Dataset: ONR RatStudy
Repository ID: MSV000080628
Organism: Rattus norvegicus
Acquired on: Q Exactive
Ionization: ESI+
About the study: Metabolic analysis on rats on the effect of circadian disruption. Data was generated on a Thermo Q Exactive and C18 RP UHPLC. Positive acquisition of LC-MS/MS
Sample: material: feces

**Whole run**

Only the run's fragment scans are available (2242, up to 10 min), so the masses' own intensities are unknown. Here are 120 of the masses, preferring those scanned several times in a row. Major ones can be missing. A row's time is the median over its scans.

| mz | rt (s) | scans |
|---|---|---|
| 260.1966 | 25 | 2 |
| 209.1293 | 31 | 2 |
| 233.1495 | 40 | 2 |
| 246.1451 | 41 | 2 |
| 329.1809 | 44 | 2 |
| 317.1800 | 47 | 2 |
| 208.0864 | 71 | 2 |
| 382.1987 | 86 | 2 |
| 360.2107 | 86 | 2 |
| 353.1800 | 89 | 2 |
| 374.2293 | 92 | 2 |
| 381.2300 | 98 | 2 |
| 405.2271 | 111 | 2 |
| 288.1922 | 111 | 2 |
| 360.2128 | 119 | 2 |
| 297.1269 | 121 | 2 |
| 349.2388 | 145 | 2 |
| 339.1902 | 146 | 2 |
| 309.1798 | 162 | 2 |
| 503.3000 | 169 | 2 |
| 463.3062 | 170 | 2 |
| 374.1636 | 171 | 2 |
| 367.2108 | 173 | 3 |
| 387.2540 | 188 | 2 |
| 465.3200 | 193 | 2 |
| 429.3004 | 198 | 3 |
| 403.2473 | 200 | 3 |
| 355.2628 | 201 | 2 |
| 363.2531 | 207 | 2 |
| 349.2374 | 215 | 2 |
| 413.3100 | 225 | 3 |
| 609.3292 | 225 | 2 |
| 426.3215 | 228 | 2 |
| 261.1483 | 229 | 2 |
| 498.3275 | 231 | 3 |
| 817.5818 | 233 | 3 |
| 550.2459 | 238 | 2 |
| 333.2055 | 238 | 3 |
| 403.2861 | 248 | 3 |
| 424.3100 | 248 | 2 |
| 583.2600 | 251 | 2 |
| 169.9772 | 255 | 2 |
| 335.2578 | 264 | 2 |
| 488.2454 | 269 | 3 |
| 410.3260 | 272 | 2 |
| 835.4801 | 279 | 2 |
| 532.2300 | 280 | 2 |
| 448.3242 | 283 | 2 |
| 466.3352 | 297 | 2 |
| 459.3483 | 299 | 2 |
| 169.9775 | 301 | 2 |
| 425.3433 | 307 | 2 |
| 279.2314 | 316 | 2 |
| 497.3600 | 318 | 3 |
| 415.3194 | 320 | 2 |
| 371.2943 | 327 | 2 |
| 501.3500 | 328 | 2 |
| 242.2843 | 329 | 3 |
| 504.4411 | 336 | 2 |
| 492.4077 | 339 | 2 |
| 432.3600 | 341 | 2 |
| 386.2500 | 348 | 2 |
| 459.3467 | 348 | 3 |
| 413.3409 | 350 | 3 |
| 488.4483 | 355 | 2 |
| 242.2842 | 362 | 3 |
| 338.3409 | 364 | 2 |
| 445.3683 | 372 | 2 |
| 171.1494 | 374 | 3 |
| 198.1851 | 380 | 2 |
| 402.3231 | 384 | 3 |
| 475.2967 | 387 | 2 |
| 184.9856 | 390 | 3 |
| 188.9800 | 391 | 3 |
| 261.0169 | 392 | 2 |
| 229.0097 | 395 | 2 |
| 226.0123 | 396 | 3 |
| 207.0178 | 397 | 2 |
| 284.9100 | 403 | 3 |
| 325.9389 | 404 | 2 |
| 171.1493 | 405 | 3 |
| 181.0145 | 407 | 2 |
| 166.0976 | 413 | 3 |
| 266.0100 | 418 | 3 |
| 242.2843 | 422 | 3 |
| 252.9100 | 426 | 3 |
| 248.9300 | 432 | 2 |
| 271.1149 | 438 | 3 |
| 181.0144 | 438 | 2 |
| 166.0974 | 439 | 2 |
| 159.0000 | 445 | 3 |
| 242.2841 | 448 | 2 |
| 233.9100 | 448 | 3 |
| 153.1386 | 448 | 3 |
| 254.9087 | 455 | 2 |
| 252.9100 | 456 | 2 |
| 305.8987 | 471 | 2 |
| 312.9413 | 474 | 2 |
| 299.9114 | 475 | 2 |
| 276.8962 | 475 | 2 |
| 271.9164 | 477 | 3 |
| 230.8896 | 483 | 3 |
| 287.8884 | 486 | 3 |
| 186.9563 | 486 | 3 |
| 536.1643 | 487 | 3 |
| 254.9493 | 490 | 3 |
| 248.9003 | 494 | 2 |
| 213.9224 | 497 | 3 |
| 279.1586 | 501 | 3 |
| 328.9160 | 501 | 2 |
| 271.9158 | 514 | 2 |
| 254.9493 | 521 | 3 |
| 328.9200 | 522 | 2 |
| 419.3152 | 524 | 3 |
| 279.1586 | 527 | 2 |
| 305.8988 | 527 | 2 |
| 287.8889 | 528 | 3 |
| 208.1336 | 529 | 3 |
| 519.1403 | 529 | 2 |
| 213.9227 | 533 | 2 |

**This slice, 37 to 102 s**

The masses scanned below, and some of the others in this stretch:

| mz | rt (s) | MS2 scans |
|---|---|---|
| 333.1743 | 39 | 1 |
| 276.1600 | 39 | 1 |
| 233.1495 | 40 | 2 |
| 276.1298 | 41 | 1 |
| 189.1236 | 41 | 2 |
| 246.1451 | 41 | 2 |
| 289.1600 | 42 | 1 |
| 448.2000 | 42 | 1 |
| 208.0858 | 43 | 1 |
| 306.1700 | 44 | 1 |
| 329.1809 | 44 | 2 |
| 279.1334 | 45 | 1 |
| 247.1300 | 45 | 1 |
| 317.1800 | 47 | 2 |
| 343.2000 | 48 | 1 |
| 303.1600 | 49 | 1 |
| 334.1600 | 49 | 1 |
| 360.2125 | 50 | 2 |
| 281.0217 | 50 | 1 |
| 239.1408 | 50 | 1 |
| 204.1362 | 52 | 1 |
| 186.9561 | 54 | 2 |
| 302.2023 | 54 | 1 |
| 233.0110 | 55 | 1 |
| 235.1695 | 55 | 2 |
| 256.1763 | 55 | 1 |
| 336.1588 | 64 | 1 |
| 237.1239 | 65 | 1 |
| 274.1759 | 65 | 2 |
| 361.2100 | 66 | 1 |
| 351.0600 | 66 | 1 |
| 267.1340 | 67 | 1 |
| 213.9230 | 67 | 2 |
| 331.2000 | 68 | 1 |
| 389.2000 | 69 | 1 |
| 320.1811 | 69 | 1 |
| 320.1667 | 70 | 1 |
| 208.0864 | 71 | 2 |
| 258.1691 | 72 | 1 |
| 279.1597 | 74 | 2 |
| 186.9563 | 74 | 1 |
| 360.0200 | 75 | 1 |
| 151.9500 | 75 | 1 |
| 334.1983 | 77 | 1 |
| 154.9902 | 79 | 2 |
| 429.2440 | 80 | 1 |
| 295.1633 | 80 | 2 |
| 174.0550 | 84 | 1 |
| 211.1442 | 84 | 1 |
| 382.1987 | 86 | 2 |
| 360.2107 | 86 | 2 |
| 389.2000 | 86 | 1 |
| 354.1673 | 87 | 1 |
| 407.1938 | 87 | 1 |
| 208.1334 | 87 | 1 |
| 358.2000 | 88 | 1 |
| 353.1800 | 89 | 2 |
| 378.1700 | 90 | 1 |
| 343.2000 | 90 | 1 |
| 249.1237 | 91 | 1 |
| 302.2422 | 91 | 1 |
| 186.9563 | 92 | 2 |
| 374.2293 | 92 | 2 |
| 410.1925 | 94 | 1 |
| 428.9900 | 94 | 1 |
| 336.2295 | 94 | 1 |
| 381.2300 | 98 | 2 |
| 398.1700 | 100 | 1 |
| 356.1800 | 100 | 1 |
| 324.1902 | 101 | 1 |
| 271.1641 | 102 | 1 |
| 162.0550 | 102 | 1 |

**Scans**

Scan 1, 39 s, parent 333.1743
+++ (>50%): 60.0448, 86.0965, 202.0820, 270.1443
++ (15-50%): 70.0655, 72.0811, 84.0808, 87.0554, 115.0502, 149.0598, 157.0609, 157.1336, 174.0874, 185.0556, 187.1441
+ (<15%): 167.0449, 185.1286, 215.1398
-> [M+H]+ of C13H24N4O6; a weak lead is Leu-Asn-Ser, CC(C)CC(N)C(=O)NC(CC(N)=O)C(=O)NC(CO)C(=O)O or something close to it. (p = 0.51).
Fragment ions: 270.1443 C12H20N3O4+ (CH5NO2 lost); 215.1398 C10H19N2O3+; 202.0820 C7H12N3O4+; 187.1441 C9H19N2O2+; 185.1286 C9H17N2O2+; 185.0556 C7H9N2O4+; 174.0874 C6H12N3O3+; 167.0449 C7H7N2O3+; 157.1336 C8H17N2O+; 157.0609 C6H9N2O3+; 149.0598 C9H9O2+; 115.0502 C4H7N2O2+; 87.0554 C3H7N2O+; 86.0965 C5H12N+; 84.0808 C5H10N+; 72.0811 C4H10N+; 70.0655 C4H8N+; 60.0448 C2H6NO+

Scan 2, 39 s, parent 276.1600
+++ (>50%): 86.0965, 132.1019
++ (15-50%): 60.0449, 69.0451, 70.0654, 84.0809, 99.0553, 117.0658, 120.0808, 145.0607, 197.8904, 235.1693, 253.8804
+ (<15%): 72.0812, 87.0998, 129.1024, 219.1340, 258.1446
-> Fragments with one fitting formula: 120.0808 C8H10N+, 99.0553 C4H7N2O+, 86.0965 C5H12N+, 84.0809 C5H10N+, 72.0812 C4H10N+, 70.0654 C4H8N+, 69.0451 C3H5N2+, 60.0449 C2H6NO+. Commonly read as 120.0808 (phenylalanine immonium), 86.0965 (leucine or isoleucine immonium), 84.0809 (lysine or pipecolate immonium), though other structures fit.

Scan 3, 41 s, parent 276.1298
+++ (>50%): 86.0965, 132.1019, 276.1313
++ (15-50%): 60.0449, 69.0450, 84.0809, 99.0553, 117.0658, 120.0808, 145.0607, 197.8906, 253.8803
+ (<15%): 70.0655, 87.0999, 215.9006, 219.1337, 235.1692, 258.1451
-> Fragments with one fitting formula: 145.0607 C5H9N2O3+, 117.0658 C4H9N2O2+, 99.0553 C4H7N2O+, 70.0655 C4H8N+, 69.0450 C3H5N2+, 60.0449 C2H6NO+. Ranked ion formulas (unconfirmed): C9H18N5O5+, score 0.17.

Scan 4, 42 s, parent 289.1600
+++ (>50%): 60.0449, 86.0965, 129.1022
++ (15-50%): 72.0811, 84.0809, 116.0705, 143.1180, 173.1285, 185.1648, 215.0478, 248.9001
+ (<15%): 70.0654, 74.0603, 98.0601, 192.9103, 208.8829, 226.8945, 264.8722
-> Fragments with one fitting formula: 86.0965 C5H12N+, 84.0809 C5H10N+, 74.0603 C3H8NO+, 72.0811 C4H10N+, 70.0654 C4H8N+, 60.0449 C2H6NO+. Commonly read as 86.0965 (leucine or isoleucine immonium), 84.0809 (lysine or pipecolate immonium), though other structures fit.

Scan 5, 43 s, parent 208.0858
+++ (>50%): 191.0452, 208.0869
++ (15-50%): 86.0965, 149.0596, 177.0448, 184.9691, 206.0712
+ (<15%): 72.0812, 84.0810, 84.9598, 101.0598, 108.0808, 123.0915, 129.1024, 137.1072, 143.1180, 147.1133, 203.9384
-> Losses from the precursor: CH5N to 177.0448. Fragments with one fitting formula: 86.0965 C5H12N+, 84.0810 C5H10N+, 72.0812 C4H10N+. Commonly read as 86.0965 (leucine or isoleucine immonium), 84.0810 (lysine or pipecolate immonium), though other structures fit.

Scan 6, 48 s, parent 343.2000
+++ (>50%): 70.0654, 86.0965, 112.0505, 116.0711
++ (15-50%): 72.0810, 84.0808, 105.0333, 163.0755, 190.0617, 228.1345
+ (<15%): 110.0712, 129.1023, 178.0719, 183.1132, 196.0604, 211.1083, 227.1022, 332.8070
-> [M+H]+ of C15H26N4O5; a weak lead is Leu-Asn-Pro, CC(C)CC(N)C(=O)NC(CC(N)=O)C(=O)N1CCCC1C(=O)O or something close to it. (p = 0.51).
Fragment ions: 228.1345 C10H18N3O3+; 227.1022 C10H15N2O4+; 211.1083 C10H15N2O3+; 196.0604 C9H10NO4+; 183.1132 C9H15N2O2+; 178.0719 C6H12NO5+; 163.0755 C10H11O2+; 129.1023 C6H13N2O+; 116.0711 C5H10NO2+; 112.0505 C4H6N3O+; 110.0712 C5H8N3+; 105.0333 C7H5O+; 86.0965 C5H12N+; 84.0808 C5H10N+; 72.0810 C4H10N+; 70.0654 C4H8N+
Candidates for C15H26N4O5 [M+H]+, with the chance of each: 10% Leu-Asn-Pro, CC(C)CC(N)C(=O)NC(CC(N)=O)C(=O)N1CCCC1C(=O)O; 3% Ile-Asn-Pro, CCC(C)C(N)C(=O)NC(CC(N)=O)C(=O)N1CCCC1C(=O)O; 87% not listed

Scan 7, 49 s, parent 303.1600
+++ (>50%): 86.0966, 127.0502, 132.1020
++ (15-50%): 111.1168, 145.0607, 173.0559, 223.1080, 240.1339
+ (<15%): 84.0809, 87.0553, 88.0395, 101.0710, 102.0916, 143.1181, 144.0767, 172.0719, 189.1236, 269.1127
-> Fragments with one fitting formula: 111.1168 C8H15+, 101.0710 C4H9N2O+, 88.0395 C3H6NO2+, 87.0553 C3H7N2O+, 86.0966 C5H12N+, 84.0809 C5H10N+. Commonly read as 86.0966 (leucine or isoleucine immonium), though other structures fit.

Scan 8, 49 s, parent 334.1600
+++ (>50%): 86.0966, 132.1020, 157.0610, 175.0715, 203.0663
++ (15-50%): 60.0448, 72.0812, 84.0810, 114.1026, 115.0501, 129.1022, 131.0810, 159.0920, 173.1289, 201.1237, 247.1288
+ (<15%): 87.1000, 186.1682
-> [M+H]+ of C13H23N3O7; a weak lead is Ser-Asp-Leu, CC(C)CC(NC(=O)C(CC(=O)O)NC(=O)C(N)CO)C(=O)O or something close to it. (p = 0.51).
Fragment ions: 247.1288 C10H19N2O5+ (C3H5NO2 lost); 203.0663 C7H11N2O5+; 201.1237 C9H17N2O3+; 175.0715 C6H11N2O4+; 173.1289 C8H17N2O2+; 159.0920 C10H11N2+; 157.0610 C6H9N2O3+; 132.1020 C6H14NO2+; 131.0810 C5H11N2O2+; 129.1022 C6H13N2O+; 115.0501 C4H7N2O2+; 114.1026 C5H12N3+; 86.0966 C5H12N+; 84.0810 C5H10N+; 72.0812 C4H10N+; 60.0448 C2H6NO+
Candidates for C13H23N3O7 [M+H]+, with the chance of each: 22% Ser-Asp-Leu, CC(C)CC(NC(=O)C(CC(=O)O)NC(=O)C(N)CO)C(=O)O; 8% Ser-Asp-Ile, CCC(C)C(NC(=O)C(CC(=O)O)NC(=O)C(N)CO)C(=O)O; 70% not listed

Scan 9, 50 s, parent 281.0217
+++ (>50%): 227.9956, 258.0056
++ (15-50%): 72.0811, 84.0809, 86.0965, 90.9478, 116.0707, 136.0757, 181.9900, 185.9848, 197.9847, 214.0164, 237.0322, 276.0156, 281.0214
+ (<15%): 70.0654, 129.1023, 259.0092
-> Losses from the precursor: CO2 to 237.0322. Fragments with one fitting formula: 72.0811 C4H10N+, 70.0654 C4H8N+.

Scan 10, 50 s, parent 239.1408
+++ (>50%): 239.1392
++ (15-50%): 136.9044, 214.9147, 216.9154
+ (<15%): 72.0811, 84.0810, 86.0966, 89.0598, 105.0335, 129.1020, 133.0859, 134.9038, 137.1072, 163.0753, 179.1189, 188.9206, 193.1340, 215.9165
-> Losses from the precursor: C2H4O2 to 179.1189. Fragments with one fitting formula: 137.1072 C8H13N2+, 89.0598 C4H9O2+, 86.0966 C5H12N+, 84.0810 C5H10N+, 72.0811 C4H10N+. Commonly read as 89.0598 (polyethylene glycol unit), 86.0966 (leucine or isoleucine immonium), 84.0810 (lysine or pipecolate immonium), though other structures fit.

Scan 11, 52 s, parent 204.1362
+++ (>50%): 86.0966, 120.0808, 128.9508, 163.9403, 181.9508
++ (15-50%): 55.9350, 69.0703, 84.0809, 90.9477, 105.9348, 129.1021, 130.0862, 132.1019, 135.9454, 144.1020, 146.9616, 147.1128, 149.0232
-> Ion C13H18NO+, likely [M+H]+ of C13H17NO; structure open. Some main peaks are unassigned, so the spectrum may be mixed.

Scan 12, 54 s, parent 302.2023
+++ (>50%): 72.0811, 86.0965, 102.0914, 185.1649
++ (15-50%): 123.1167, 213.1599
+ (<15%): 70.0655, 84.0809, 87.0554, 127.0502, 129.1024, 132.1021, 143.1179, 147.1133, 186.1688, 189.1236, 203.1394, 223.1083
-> Fragments with one fitting formula: 87.0554 C3H7N2O+, 86.0965 C5H12N+, 84.0809 C5H10N+, 72.0811 C4H10N+, 70.0655 C4H8N+. Commonly read as 86.0965 (leucine or isoleucine immonium), though other structures fit.

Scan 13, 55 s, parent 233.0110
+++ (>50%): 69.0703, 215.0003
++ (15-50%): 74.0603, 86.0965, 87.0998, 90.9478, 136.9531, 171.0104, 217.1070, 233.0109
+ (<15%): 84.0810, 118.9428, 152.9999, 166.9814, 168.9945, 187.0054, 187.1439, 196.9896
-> Reads as iron adduct ion (FeC7H13O5+). (p = 0.81)

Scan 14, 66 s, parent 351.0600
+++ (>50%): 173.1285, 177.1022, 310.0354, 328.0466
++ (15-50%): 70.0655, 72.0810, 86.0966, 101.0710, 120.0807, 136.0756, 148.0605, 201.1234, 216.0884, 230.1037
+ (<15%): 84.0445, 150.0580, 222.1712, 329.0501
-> Fragments with one fitting formula: 120.0807 C8H10N+, 101.0710 C4H9N2O+, 86.0966 C5H12N+, 84.0445 C4H6NO+, 72.0810 C4H10N+, 70.0655 C4H8N+. Commonly read as 120.0807 (phenylalanine immonium), 86.0966 (leucine or isoleucine immonium), 70.0655 (proline immonium), though other structures fit.

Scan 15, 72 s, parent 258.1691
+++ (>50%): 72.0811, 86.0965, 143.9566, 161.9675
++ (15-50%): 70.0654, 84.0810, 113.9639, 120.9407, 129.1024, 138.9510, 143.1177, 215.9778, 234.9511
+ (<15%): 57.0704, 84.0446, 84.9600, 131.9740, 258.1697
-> Best ion formula, uncertain: C13H24NO4+. This spectrum alone may not be enough to confirm it. Some main peaks are unassigned, so the spectrum may be mixed.

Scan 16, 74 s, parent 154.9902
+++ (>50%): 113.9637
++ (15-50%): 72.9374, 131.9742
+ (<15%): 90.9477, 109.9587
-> Likely inorganic or metal-containing ion. (p = 0.80)

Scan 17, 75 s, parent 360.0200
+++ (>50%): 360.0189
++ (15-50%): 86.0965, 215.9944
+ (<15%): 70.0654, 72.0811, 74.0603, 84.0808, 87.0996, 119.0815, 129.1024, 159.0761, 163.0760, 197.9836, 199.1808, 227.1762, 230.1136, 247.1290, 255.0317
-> Fragments with one fitting formula: 86.0965 C5H12N+, 84.0808 C5H10N+, 74.0603 C3H8NO+, 72.0811 C4H10N+, 70.0654 C4H8N+. Commonly read as 86.0965 (leucine or isoleucine immonium), though other structures fit.

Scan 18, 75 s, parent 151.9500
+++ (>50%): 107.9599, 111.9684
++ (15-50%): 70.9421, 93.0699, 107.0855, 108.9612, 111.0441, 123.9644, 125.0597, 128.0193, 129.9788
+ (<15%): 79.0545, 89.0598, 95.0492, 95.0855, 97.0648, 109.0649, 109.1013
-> Losses from the precursor: CO2 to 107.9599.

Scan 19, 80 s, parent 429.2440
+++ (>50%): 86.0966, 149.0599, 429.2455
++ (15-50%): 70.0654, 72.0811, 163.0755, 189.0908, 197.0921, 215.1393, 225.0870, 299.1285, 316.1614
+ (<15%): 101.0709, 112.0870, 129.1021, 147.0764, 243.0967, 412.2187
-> Losses from the precursor: NH3 to 412.2187. Fragments with one fitting formula: 147.0764 C5H11N2O3+, 101.0709 C4H9N2O+, 86.0966 C5H12N+, 72.0811 C4H10N+, 70.0654 C4H8N+. Commonly read as 86.0966 (leucine or isoleucine immonium), 70.0654 (proline immonium), though other structures fit. Ranked ion formulas (unconfirmed): C17H37N2O10+, score 0.49; C18H33N6O6+, score 0.16.

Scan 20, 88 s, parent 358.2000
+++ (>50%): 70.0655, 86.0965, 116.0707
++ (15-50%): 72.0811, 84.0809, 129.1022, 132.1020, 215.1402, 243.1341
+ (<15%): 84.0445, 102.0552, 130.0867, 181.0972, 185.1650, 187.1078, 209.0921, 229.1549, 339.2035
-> Fragments with one fitting formula: 116.0707 C5H10NO2+, 102.0552 C4H8NO2+, 86.0965 C5H12N+, 84.0809 C5H10N+, 84.0445 C4H6NO+, 72.0811 C4H10N+, 70.0655 C4H8N+. Commonly read as 86.0965 (leucine or isoleucine immonium), 84.0809 (lysine or pipecolate immonium), 70.0655 (proline immonium), though other structures fit.

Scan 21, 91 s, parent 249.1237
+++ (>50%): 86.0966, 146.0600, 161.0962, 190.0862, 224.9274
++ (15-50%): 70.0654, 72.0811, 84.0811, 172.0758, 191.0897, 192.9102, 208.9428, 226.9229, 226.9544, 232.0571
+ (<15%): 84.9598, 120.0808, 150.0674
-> Best ion formula, uncertain: C13H17N2O3+. This scan alone may not settle the call. (p = 0.72).
Fragment ions: 190.0862 C11H12NO2+ (C2H5NO lost); 172.0758 C11H10NO+ (C2H7NO2 lost); 161.0962 C11H13O+ (C2H4N2O2 lost); 150.0674 C9H10O2+•; 146.0600 C9H8NO+; 120.0808 C8H10N+; 86.0966 C5H12N+; 84.0811 C5H10N+; 72.0811 C4H10N+; 70.0654 C4H8N+
Candidates for C13H16N2O3 [M+H]+, with the chance of each: 12% 2-amino-3-[2-(2-hydroxyethyl)-1H-indol-3-yl]propanoic acid, NC(Cc1c(CCO)[nH]c2ccccc12)C(=O)O; 88% not listed

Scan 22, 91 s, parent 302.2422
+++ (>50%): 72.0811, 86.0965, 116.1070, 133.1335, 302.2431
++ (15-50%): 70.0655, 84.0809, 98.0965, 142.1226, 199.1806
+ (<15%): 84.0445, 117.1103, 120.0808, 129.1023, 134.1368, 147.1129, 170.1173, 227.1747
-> Ion C15H32N3O3+, likely [M+H]+ of C15H31N3O3; structure open. (p = 0.83).
Fragment ions: 302.2431 precursor; 227.1747 C12H23N2O2+ (C3H9NO lost); 199.1806 C11H23N2O+; 170.1173 C9H16NO2+; 147.1129 C6H15N2O2+; 142.1226 C8H16NO+; 133.1335 C6H17N2O+; 129.1023 C6H13N2O+; 120.0808 C8H10N+; 116.1070 C6H14NO+; 98.0965 C6H12N+; 86.0965 C5H12N+; 84.0809 C5H10N+; 84.0445 C4H6NO+; 72.0811 C4H10N+; 70.0655 C4H8N+

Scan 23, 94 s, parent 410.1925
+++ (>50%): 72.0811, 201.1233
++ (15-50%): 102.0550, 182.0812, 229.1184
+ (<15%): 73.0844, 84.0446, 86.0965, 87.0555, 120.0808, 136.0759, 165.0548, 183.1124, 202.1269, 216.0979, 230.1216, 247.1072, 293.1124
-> Ion C19H28N3O7+, likely [M+H]+ of C19H27N3O7; structure open. (p = 1.00).
Fragment ions: 293.1124 C14H17N2O5+; 247.1072 C13H15N2O3+; 229.1184 C10H17N2O4+; 201.1233 C9H17N2O3+; 183.1124 C9H15N2O2+; 182.0812 C9H12NO3+; 165.0548 C9H9O3+; 136.0759 C8H10NO+; 120.0808 C8H10N+; 102.0550 C4H8NO2+; 86.0965 C5H12N+; 84.0446 C4H6NO+; 72.0811 C4H10N+
Candidates for C19H27N3O7 [M+H]+, with the chance of each: 15% Val-Glu-Tyr, CC(C)C(N)C(=O)NC(CCC(=O)O)C(=O)NC(Cc1ccc(O)cc1)C(=O)O; 9% Glu-Val-Tyr, CC(C)C(NC(=O)C(N)CCC(=O)O)C(=O)NC(Cc1ccc(O)cc1)C(=O)O; 76% not listed

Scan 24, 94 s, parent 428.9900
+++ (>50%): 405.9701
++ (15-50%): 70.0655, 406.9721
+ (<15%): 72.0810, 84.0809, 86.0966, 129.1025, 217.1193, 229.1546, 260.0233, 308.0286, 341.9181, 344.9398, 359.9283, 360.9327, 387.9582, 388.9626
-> Likely inorganic or metal-containing ion. (p = 0.80)

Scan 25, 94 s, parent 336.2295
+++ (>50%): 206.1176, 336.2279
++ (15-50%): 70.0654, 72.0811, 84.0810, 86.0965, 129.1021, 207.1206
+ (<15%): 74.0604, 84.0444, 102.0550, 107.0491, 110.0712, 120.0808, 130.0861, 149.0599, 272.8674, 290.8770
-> Ion C18H30N3O3+, likely [M+H]+ of C18H29N3O3; structure open. (p = 0.76).
Fragment ions: 336.2279 precursor; 206.1176 C12H16NO2+; 130.0861 C6H12NO2+; 129.1021 C6H13N2O+; 120.0808 C8H10N+; 110.0712 C5H8N3+; 107.0491 C7H7O+; 86.0965 C5H12N+; 84.0810 C5H10N+; 84.0444 C4H6NO+; 74.0604 C3H8NO+; 72.0811 C4H10N+; 70.0654 C4H8N+
Candidates for C18H29N3O3 [M+H]+, with the chance of each: 15% CC(=O)NCCCCNCCCNC(=O)CCc1ccc(O)cc1 (in silico); 3% CC(=O)NCCCNCCCCNC(=O)CCc1ccc(O)cc1 (in silico); 82% not listed

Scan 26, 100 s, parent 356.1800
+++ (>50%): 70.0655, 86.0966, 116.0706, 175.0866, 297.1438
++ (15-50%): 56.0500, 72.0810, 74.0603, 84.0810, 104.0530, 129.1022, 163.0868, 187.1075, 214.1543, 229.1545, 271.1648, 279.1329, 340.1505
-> Best ion formula, uncertain: C16H26N3O6+. This ion alone may not settle the call. (p = 0.53).
Fragment ions: 340.1505 C15H22N3O6+ (CH4 lost); 297.1438 C14H21N2O5+ (C2H5NO lost); 279.1329 C14H19N2O4+ (C2H7NO2 lost); 271.1648 C13H23N2O4+ (C3H3NO2 lost); 229.1545 C11H21N2O3+; 214.1543 C10H20N3O2+; 187.1075 C8H15N2O3+; 175.0866 C10H11N2O+; 163.0868 C9H11N2O+; 129.1022 C6H13N2O+; 116.0706 C5H10NO2+; 86.0966 C5H12N+; 84.0810 C5H10N+; 74.0603 C3H8NO+; 72.0810 C4H10N+; 70.0655 C4H8N+; 56.0500 C3H6N+

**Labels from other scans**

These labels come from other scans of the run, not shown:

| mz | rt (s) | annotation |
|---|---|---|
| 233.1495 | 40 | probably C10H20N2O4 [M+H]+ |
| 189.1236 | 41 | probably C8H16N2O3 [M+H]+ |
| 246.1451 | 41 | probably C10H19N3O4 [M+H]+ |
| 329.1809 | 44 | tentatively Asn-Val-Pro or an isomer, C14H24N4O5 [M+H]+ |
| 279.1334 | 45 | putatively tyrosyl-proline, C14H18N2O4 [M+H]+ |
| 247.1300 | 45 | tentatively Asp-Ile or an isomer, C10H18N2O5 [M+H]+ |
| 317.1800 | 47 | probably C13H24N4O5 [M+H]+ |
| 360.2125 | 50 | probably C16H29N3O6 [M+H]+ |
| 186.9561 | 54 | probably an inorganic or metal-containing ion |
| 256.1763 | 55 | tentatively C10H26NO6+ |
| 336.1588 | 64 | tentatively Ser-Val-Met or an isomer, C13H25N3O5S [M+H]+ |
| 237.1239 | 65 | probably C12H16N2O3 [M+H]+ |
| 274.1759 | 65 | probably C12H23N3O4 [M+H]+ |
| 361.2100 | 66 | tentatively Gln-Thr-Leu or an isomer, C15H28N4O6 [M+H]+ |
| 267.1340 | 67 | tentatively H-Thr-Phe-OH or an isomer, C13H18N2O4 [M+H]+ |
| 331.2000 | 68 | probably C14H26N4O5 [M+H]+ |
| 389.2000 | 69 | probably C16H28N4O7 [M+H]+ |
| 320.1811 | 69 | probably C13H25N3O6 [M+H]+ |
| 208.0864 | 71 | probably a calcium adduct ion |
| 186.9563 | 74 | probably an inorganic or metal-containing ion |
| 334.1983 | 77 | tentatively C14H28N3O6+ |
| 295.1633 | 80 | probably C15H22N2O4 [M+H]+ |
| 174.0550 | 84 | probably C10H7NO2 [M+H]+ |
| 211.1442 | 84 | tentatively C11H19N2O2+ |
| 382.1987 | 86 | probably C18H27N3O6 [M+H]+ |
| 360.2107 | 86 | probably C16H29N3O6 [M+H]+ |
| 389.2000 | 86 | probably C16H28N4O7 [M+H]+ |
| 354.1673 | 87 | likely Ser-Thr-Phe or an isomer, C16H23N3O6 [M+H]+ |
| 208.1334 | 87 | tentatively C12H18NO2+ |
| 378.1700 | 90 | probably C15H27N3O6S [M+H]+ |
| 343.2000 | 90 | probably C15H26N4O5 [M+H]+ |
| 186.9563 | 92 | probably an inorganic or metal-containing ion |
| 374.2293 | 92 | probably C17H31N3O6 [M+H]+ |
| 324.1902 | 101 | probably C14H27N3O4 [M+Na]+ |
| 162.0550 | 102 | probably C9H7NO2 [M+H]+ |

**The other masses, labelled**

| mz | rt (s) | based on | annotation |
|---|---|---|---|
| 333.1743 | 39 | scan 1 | tentatively Leu-Asn-Ser or an isomer, C13H24N4O6 [M+H]+ |
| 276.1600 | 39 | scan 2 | not assigned |
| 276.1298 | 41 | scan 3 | not assigned |
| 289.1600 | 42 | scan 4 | not assigned |
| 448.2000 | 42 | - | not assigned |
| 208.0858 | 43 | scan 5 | not assigned |
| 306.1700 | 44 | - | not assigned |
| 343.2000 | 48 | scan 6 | tentatively Leu-Asn-Pro or an isomer, C15H26N4O5 [M+H]+ |
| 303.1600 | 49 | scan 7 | not assigned |
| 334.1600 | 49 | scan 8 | tentatively Ser-Asp-Leu or an isomer, C13H23N3O7 [M+H]+ |
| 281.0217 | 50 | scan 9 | not assigned |
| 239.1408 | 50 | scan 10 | not assigned |
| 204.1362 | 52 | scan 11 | probably C13H17NO [M+H]+ (the spectrum may be mixed) |
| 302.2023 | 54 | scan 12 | not assigned |
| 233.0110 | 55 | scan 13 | probably an iron adduct ion |
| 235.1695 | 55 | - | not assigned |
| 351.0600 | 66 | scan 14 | not assigned |
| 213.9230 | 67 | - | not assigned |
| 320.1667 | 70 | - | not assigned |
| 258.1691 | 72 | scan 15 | tentatively C13H24NO4+ (the spectrum may be mixed) |
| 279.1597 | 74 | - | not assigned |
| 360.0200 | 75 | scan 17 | not assigned |
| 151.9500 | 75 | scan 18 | not assigned |
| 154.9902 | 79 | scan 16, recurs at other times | probably an inorganic or metal-containing ion (perhaps background, or a peak's tail) |
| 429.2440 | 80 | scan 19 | not assigned |
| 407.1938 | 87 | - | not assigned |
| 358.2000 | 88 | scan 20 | not assigned |
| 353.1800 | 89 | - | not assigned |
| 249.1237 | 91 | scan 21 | tentatively C13H17N2O3+ |
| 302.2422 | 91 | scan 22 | probably C15H31N3O3 [M+H]+ |
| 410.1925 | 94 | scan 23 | probably C19H27N3O7 [M+H]+ |
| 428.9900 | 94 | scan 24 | probably an inorganic or metal-containing ion |
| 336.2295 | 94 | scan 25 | probably C18H29N3O3 [M+H]+ |
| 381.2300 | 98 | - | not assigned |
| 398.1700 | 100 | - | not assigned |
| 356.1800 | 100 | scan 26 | tentatively C16H26N3O6+ |
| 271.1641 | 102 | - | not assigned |